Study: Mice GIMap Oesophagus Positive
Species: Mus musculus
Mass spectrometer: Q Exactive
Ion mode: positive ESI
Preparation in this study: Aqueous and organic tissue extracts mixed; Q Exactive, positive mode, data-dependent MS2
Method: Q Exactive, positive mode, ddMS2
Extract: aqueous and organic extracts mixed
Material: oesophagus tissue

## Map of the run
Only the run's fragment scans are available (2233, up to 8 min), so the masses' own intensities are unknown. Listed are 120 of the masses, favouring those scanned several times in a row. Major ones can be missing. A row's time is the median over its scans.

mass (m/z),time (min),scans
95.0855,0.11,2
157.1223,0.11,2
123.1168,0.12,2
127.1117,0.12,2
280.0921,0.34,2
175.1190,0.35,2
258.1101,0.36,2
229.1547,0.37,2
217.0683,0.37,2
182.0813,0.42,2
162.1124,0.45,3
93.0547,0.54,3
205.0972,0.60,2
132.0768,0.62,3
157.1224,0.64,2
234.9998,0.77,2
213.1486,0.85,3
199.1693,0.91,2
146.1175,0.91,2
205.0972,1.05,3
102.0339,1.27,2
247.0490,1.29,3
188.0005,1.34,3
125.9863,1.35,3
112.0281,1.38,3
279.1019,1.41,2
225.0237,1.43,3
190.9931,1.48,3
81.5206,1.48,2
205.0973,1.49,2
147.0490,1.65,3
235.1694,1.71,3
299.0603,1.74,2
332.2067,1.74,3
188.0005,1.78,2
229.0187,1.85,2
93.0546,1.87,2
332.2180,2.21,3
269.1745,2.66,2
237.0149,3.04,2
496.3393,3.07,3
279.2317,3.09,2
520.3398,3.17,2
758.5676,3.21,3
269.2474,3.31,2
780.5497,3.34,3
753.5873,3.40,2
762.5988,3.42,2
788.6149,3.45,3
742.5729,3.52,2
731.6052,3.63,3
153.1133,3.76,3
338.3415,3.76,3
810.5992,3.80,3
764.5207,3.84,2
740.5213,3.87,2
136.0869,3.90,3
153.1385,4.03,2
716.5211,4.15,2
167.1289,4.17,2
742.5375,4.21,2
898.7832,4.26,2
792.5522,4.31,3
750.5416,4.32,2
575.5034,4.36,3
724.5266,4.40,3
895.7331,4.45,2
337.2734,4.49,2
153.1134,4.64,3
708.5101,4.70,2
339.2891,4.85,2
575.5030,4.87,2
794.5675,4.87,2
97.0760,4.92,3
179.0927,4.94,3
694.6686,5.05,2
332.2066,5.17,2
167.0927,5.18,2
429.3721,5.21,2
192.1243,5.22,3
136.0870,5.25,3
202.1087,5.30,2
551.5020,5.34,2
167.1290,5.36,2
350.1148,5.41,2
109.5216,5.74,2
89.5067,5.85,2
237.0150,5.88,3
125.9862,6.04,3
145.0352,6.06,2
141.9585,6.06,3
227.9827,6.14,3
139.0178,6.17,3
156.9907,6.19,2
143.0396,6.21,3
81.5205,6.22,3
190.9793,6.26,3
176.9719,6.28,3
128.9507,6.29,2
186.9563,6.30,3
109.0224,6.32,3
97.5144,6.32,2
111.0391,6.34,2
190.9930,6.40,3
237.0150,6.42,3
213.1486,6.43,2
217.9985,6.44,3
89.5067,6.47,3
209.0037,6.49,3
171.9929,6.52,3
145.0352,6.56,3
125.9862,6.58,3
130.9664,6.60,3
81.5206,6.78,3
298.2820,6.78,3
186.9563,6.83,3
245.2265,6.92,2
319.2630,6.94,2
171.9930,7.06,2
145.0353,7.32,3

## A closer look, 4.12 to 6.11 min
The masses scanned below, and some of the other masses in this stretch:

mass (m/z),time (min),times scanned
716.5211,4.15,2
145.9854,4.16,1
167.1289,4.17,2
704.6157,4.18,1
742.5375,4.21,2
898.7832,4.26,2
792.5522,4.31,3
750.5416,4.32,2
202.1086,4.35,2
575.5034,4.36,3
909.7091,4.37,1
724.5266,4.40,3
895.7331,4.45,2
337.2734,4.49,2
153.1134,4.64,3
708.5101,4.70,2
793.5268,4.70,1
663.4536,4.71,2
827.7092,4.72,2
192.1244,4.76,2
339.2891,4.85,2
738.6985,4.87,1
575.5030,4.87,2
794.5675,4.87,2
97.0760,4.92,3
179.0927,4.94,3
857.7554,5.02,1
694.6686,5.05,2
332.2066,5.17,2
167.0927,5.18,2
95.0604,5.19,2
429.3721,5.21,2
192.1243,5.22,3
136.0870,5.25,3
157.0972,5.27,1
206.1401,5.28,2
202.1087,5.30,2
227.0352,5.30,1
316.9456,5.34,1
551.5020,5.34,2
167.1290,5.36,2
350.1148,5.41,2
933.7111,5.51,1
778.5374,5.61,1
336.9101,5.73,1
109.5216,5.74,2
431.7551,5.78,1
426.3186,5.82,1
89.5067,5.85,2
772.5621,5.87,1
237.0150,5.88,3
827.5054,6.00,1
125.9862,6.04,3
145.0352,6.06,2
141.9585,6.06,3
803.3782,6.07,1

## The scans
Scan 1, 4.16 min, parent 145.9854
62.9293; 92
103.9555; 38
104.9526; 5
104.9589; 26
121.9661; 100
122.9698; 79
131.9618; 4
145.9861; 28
Likely inorganic or metal-containing ion.

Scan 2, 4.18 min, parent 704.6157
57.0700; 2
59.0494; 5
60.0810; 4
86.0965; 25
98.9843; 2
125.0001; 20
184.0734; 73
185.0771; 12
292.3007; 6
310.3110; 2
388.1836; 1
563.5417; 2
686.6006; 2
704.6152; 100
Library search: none. Formula: undetermined. Small ions: 86.0965 C5H12N+, 60.0810 C3H10N+, 59.0494 C3H7O+.

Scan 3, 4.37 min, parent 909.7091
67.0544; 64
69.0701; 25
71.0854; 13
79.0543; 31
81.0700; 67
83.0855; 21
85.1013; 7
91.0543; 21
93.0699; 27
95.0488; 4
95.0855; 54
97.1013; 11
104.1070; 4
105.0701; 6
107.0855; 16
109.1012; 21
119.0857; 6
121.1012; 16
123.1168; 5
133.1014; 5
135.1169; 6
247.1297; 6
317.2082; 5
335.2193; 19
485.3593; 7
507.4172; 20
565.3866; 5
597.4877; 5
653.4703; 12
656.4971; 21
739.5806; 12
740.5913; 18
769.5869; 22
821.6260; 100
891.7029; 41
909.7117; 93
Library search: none. Formula: undetermined. Small ions: 135.1169 C10H15+, 133.1014 C10H13+, 121.1012 C9H13+, 119.0857 C9H11+, 109.1012 C8H13+, 107.0855 C8H11+, 105.0701 C8H9+, 97.1013 C7H13+, 95.0855 C7H11+, 93.0699 C7H9+, 91.0543 C7H7+, 85.1013 C6H13+, 83.0855 C6H11+, 81.0700 C6H9+, 79.0543 C6H7+, 71.0854 C5H11+, 69.0701 C5H9+, 67.0544 C5H7+.

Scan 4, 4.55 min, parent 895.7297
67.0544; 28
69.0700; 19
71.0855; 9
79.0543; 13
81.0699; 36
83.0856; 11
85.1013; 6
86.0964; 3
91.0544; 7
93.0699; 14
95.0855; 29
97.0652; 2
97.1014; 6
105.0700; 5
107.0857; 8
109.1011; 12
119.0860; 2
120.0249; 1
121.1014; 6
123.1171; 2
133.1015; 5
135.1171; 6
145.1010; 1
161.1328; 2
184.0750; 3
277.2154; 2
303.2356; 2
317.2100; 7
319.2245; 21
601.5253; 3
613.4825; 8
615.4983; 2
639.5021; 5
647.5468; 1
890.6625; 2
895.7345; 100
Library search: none. Formula: undetermined. Small ions: 161.1328 C12H17+, 135.1171 C10H15+, 133.1015 C10H13+, 121.1014 C9H13+, 109.1011 C8H13+, 107.0857 C8H11+, 105.0700 C8H9+, 97.1014 C7H13+, 95.0855 C7H11+, 93.0699 C7H9+, 91.0544 C7H7+, 86.0964 C5H12N+, 85.1013 C6H13+, 83.0856 C6H11+, 81.0699 C6H9+, 79.0543 C6H7+, 71.0855 C5H11+, 69.0700 C5H9+, 67.0544 C5H7+.

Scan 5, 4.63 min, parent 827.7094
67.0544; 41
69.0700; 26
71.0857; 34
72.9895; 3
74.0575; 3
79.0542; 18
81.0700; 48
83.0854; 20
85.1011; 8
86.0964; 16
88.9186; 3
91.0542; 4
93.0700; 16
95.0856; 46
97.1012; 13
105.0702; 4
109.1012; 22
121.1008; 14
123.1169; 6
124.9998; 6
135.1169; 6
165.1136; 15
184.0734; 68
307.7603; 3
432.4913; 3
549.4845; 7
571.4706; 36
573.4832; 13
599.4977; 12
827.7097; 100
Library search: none. Formula: undetermined. Small ions: 165.1136 C8H13N4+, 135.1169 C10H15+, 123.1169 C9H15+, 121.1008 C9H13+, 109.1012 C8H13+, 105.0702 C8H9+, 97.1012 C7H13+, 95.0856 C7H11+, 93.0700 C7H9+, 91.0542 C7H7+, 86.0964 C5H12N+, 85.1011 C6H13+, 83.0854 C6H11+, 81.0700 C6H9+, 79.0542 C6H7+, 71.0857 C5H11+, 69.0700 C5H9+, 67.0544 C5H7+.

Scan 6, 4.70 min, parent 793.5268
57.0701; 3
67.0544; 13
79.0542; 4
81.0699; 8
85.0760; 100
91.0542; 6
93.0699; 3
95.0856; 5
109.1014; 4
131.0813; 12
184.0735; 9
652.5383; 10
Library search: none. Formula: undetermined. Small ions: 131.0813 C5H11N2O2+, 95.0856 C7H11+, 91.0542 C7H7+, 85.0760 C4H9N2+, 81.0699 C6H9+, 67.0544 C5H7+.

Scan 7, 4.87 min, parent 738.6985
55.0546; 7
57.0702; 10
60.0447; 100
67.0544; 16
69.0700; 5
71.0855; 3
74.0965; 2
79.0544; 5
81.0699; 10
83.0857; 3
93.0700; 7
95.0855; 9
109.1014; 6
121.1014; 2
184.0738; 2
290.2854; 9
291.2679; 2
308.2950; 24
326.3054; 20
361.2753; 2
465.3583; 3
A weak lead: Cer 46:1;O4, C46H91NO5, [M+H]+.
Assigned peaks: m/z 55.0546 C4H7+; m/z 57.0702 C4H9+; m/z 60.0447 C2H6NO+; m/z 67.0544 C5H7+; m/z 69.0700 C5H9+; m/z 79.0544 C6H7+; m/z 81.0699 C6H9+; m/z 93.0700 C7H9+; m/z 95.0855 C7H11+; m/z 109.1014 C8H13+; m/z 290.2854 C20H36N+; m/z 308.2950 C20H38NO+; m/z 326.3054 C20H40NO2+

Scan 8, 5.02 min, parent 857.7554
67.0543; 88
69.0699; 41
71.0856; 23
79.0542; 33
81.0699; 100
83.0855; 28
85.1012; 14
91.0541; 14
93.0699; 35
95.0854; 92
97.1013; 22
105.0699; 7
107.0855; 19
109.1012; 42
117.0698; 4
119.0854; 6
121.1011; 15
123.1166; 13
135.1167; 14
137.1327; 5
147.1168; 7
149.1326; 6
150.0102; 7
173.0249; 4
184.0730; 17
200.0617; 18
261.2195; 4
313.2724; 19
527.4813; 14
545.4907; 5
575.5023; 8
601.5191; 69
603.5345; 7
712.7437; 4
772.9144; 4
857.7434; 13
Likely formula C55H100O6 ([M+H]+, ion C55H101O6+).
Assigned peaks: m/z 67.0543 C5H7+; m/z 69.0699 C5H9+; m/z 71.0856 C5H11+; m/z 79.0542 C6H7+; m/z 81.0699 C6H9+; m/z 83.0855 C6H11+; m/z 85.1012 C6H13+; m/z 91.0541 C7H7+; m/z 93.0699 C7H9+; m/z 95.0854 C7H11+; m/z 97.1013 C7H13+; m/z 105.0699 C8H9+; m/z 107.0855 C8H11+; m/z 109.1012 C8H13+; m/z 117.0698 C9H9+; m/z 119.0854 C9H11+; m/z 121.1011 C9H13+; m/z 123.1166 C9H15+; m/z 135.1167 C10H15+; m/z 137.1327 C10H17+; m/z 147.1168 C11H15+; m/z 149.1326 C11H17+; m/z 527.4813 C36H63O2+; m/z 545.4907 C36H65O3+; m/z 575.5023 C37H67O4+; m/z 601.5191 C39H69O4+; m/z 603.5345 C39H71O4+

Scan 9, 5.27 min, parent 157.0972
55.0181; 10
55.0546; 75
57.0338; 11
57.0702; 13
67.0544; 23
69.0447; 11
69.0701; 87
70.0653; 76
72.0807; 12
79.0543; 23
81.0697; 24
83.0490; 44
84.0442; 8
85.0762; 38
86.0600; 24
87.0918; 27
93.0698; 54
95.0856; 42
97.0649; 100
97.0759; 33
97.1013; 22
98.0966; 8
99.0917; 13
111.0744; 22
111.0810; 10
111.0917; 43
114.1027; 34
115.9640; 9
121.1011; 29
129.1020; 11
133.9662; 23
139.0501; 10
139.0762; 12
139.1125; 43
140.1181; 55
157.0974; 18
Likely formula C7H12N2O2 ([M+H]+, ion C7H13N2O2+).
Assigned peaks: m/z 55.0181 C3H3O+; m/z 55.0546 C4H7+; m/z 57.0338 C3H5O+; m/z 57.0702 C4H9+; m/z 67.0544 C5H7+; m/z 69.0447 C3H5N2+; m/z 69.0701 C5H9+; m/z 70.0653 C4H8N+; m/z 72.0807 C4H10N+; m/z 79.0543 C6H7+; m/z 81.0697 C6H9+; m/z 83.0490 C5H7O+; m/z 84.0442 C4H6NO+; m/z 85.0762 C4H9N2+; m/z 86.0600 C4H8NO+; m/z 87.0918 C4H11N2+; m/z 97.0649 C6H9O+; m/z 97.0759 C5H9N2+; m/z 98.0966 C6H12N+; m/z 99.0917 C5H11N2+; m/z 111.0917 C6H11N2+; m/z 129.1020 C6H13N2O+; m/z 157.0974 C7H13N2O2+ precursor

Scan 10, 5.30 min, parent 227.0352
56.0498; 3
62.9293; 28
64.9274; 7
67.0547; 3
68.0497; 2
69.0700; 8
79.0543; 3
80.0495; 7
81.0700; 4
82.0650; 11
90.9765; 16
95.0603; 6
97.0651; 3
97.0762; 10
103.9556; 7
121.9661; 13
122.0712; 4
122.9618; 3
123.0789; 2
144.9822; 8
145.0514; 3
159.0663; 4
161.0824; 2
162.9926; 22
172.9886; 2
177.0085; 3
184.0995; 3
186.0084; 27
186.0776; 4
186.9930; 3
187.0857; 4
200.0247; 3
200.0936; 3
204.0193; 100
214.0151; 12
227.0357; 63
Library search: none. Formula: undetermined.

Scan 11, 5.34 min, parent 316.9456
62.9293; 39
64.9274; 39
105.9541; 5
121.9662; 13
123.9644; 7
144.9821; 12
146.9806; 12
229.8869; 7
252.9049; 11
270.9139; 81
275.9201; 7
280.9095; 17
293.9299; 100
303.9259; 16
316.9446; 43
Likely inorganic or metal-containing ion.

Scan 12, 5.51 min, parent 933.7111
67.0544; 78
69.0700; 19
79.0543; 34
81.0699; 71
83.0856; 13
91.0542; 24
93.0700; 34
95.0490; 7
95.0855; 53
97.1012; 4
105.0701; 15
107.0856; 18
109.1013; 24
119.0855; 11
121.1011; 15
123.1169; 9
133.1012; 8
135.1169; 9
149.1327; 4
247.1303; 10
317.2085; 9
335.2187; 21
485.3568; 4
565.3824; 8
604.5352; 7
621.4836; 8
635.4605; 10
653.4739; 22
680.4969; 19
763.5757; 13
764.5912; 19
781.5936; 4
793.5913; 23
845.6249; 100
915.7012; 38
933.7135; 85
Tentative composition C57H98NaO8+.
Assigned peaks: m/z 67.0544 C5H7+; m/z 69.0700 C5H9+; m/z 79.0543 C6H7+; m/z 81.0699 C6H9+; m/z 83.0856 C6H11+; m/z 91.0542 C7H7+; m/z 93.0700 C7H9+; m/z 95.0490 C6H7O+; m/z 95.0855 C7H11+; m/z 97.1012 C7H13+; m/z 105.0701 C8H9+; m/z 107.0856 C8H11+; m/z 109.1013 C8H13+; m/z 119.0855 C9H11+; m/z 121.1011 C9H13+; m/z 123.1169 C9H15+; m/z 133.1012 C10H13+; m/z 135.1169 C10H15+; m/z 149.1327 C11H17+; m/z 247.1303 C13H20NaO3+; m/z 317.2085 C18H30NaO3+; m/z 335.2187 C18H32NaO4+; m/z 621.4836 C39H66NaO4+; m/z 653.4739 C39H66NaO6+; m/z 680.4969 C41H69NaO6+•; m/z 764.5912 C47H81NaO6+•; m/z 781.5936 C47H82NaO7+; m/z 845.6249 C52H86NaO7+; m/z 915.7012 C57H96NaO7+; m/z 933.7135 C57H98NaO8+ precursor

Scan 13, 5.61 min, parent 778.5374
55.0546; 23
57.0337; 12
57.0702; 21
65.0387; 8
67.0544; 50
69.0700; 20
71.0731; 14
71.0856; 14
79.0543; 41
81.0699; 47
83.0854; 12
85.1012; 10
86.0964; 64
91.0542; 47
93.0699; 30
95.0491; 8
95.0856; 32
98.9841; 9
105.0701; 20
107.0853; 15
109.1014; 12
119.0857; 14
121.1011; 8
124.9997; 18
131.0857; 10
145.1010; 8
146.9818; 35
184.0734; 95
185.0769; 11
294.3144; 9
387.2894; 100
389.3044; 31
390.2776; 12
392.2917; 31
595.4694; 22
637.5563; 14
Tentative composition C44H77NO8P+.
Assigned peaks: m/z 55.0546 C4H7+; m/z 57.0337 C3H5O+; m/z 57.0702 C4H9+; m/z 65.0387 C5H5+; m/z 67.0544 C5H7+; m/z 69.0700 C5H9+; m/z 71.0856 C5H11+; m/z 79.0543 C6H7+; m/z 81.0699 C6H9+; m/z 83.0854 C6H11+; m/z 85.1012 C6H13+; m/z 86.0964 C5H12N+; m/z 91.0542 C7H7+; m/z 93.0699 C7H9+; m/z 95.0491 C6H7O+; m/z 95.0856 C7H11+; m/z 98.9841 H4O4P+; m/z 105.0701 C8H9+; m/z 107.0853 C8H11+; m/z 109.1014 C8H13+; m/z 119.0857 C9H11+; m/z 121.1011 C9H13+; m/z 124.9997 C2H6O4P+; m/z 131.0857 C10H11+; m/z 145.1010 C11H13+; m/z 184.0734 C5H15NO4P+; m/z 294.3144 C20H40N+; m/z 387.2894 C25H39O3+; m/z 389.3044 C25H41O3+; m/z 392.2917 C20H43NO4P+; m/z 595.4694 C32H68O7P+; m/z 637.5563 C43H73O3+

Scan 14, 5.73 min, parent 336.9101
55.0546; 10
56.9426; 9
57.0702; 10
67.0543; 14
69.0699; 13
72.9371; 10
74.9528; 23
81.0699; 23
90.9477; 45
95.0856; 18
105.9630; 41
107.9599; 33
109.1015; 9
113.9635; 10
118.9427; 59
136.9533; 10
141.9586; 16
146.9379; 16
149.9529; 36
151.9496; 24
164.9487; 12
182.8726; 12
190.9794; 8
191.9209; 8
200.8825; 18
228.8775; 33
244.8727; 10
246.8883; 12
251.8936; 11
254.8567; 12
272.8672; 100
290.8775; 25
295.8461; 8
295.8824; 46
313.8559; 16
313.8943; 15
Likely inorganic or metal-containing ion.

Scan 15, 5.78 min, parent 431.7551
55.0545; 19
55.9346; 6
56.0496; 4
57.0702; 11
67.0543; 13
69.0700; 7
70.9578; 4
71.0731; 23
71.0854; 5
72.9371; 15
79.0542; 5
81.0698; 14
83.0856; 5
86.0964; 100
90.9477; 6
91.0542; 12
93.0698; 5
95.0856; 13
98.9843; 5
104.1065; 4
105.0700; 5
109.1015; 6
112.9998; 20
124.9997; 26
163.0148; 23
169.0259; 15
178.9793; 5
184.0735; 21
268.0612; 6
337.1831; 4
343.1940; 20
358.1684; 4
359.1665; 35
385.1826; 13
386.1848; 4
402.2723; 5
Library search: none. Formula: undetermined. Small ions: 109.1015 C8H13+, 95.0856 C7H11+, 91.0542 C7H7+, 86.0964 C5H12N+, 81.0698 C6H9+, 79.0542 C6H7+, 69.0700 C5H9+, 67.0543 C5H7+, 57.0702 C4H9+, 55.0545 C4H7+.

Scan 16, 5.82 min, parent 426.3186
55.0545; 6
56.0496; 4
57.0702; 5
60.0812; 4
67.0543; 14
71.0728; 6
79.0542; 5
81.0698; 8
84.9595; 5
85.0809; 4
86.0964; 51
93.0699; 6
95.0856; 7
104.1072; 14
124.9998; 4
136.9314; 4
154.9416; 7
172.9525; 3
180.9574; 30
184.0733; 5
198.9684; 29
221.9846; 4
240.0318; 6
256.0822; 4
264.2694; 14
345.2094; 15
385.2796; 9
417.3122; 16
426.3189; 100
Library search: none. Formula: undetermined. Small ions: 104.1072 C5H14NO+, 95.0856 C7H11+, 93.0699 C7H9+, 86.0964 C5H12N+, 81.0698 C6H9+, 79.0542 C6H7+, 67.0543 C5H7+, 60.0812 C3H10N+, 57.0702 C4H9+, 56.0496 C3H6N+, 55.0545 C4H7+.

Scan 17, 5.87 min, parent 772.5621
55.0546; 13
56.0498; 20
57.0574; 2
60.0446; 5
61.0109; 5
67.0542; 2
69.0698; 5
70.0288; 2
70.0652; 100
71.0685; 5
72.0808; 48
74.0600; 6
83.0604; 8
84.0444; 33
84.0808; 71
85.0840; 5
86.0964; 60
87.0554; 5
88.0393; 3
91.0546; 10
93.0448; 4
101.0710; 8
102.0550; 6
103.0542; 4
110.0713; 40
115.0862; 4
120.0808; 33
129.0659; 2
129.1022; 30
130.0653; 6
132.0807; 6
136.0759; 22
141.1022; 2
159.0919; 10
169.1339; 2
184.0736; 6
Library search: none. Formula: undetermined. Small ions: 159.0919 C10H11N2+, 136.0759 C8H10NO+, 132.0807 C9H10N+, 130.0653 C9H8N+, 129.1022 C6H13N2O+, 120.0808 C8H10N+, 110.0713 C5H8N3+, 102.0550 C4H8NO2+, 101.0710 C4H9N2O+, 91.0546 C7H7+, 86.0964 C5H12N+, 84.0808 C5H10N+, 84.0444 C4H6NO+, 83.0604 C4H7N2+, 74.0600 C3H8NO+, 72.0808 C4H10N+, 70.0652 C4H8N+, 56.0498 C3H6N+, 55.0546 C4H7+.

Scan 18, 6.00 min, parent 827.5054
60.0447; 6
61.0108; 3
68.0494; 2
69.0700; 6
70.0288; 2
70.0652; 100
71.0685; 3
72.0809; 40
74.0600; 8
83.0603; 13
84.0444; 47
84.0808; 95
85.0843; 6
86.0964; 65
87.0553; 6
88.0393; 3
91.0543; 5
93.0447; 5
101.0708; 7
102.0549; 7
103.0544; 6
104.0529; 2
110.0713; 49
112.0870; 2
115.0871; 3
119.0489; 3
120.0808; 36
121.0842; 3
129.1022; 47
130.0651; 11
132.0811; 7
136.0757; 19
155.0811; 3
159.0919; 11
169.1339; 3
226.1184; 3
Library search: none. Formula: undetermined. Small ions: 159.0919 C10H11N2+, 136.0757 C8H10NO+, 132.0811 C9H10N+, 130.0651 C9H8N+, 129.1022 C6H13N2O+, 120.0808 C8H10N+, 110.0713 C5H8N3+, 103.0544 C8H7+, 102.0549 C4H8NO2+, 101.0708 C4H9N2O+, 93.0447 C5H5N2+, 91.0543 C7H7+, 87.0553 C3H7N2O+, 86.0964 C5H12N+, 84.0808 C5H10N+, 84.0444 C4H6NO+, 83.0603 C4H7N2+, 74.0600 C3H8NO+, 72.0809 C4H10N+, 70.0652 C4H8N+, 69.0700 C5H9+, 60.0447 C2H6NO+.

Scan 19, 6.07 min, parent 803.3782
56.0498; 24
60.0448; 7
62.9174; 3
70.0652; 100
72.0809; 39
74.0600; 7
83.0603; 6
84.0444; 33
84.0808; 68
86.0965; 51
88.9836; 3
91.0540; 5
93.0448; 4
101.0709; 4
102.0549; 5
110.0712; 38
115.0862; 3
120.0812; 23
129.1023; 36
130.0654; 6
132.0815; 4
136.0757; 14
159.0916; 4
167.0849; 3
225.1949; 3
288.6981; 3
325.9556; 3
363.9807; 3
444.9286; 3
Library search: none. Formula: undetermined. Small ions: 136.0757 C8H10NO+, 130.0654 C9H8N+, 129.1023 C6H13N2O+, 120.0812 C8H10N+, 110.0712 C5H8N3+, 91.0540 C7H7+, 86.0965 C5H12N+, 84.0808 C5H10N+, 84.0444 C4H6NO+, 83.0603 C4H7N2+, 74.0600 C3H8NO+, 72.0809 C4H10N+, 70.0652 C4H8N+, 60.0448 C2H6NO+, 56.0498 C3H6N+.

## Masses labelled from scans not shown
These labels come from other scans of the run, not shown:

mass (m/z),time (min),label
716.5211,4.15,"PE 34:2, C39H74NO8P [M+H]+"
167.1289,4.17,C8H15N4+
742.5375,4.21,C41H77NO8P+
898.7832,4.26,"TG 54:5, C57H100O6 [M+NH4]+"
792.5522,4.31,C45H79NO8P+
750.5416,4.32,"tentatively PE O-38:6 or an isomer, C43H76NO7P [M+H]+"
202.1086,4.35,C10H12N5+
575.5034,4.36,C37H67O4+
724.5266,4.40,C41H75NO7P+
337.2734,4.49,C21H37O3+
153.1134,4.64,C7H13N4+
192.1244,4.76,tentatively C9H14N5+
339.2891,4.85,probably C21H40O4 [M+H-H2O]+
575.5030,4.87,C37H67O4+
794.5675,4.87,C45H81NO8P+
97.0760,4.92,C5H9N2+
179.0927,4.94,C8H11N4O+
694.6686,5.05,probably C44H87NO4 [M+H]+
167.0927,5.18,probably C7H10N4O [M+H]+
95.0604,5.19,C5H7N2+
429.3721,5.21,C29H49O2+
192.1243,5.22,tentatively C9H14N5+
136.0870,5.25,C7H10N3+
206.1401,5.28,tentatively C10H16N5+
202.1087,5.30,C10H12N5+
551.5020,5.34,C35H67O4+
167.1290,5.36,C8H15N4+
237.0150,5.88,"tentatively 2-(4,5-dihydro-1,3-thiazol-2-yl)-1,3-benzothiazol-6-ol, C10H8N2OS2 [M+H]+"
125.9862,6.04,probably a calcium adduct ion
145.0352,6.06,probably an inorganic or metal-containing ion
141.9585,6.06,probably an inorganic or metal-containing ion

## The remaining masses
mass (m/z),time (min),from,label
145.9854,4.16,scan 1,probably an inorganic or metal-containing ion
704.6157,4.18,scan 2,not assigned
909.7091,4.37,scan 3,not assigned
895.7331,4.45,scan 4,not assigned
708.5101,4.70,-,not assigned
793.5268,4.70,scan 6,not assigned
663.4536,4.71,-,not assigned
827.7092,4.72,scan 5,not assigned
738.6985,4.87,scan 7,"tentatively Cer 46:1;O4, C46H91NO5 [M+H]+"
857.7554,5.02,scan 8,probably C55H100O6 [M+H]+
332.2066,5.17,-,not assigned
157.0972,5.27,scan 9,probably C7H12N2O2 [M+H]+
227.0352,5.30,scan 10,not assigned
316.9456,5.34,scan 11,probably an inorganic or metal-containing ion
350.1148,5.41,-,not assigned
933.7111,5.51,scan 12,tentatively C57H98NaO8+
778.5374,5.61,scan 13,tentatively C44H77NO8P+
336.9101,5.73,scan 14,probably an inorganic or metal-containing ion
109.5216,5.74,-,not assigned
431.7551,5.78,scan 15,not assigned
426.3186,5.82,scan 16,not assigned
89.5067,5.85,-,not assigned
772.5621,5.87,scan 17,not assigned
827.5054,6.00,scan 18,not assigned
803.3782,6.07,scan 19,not assigned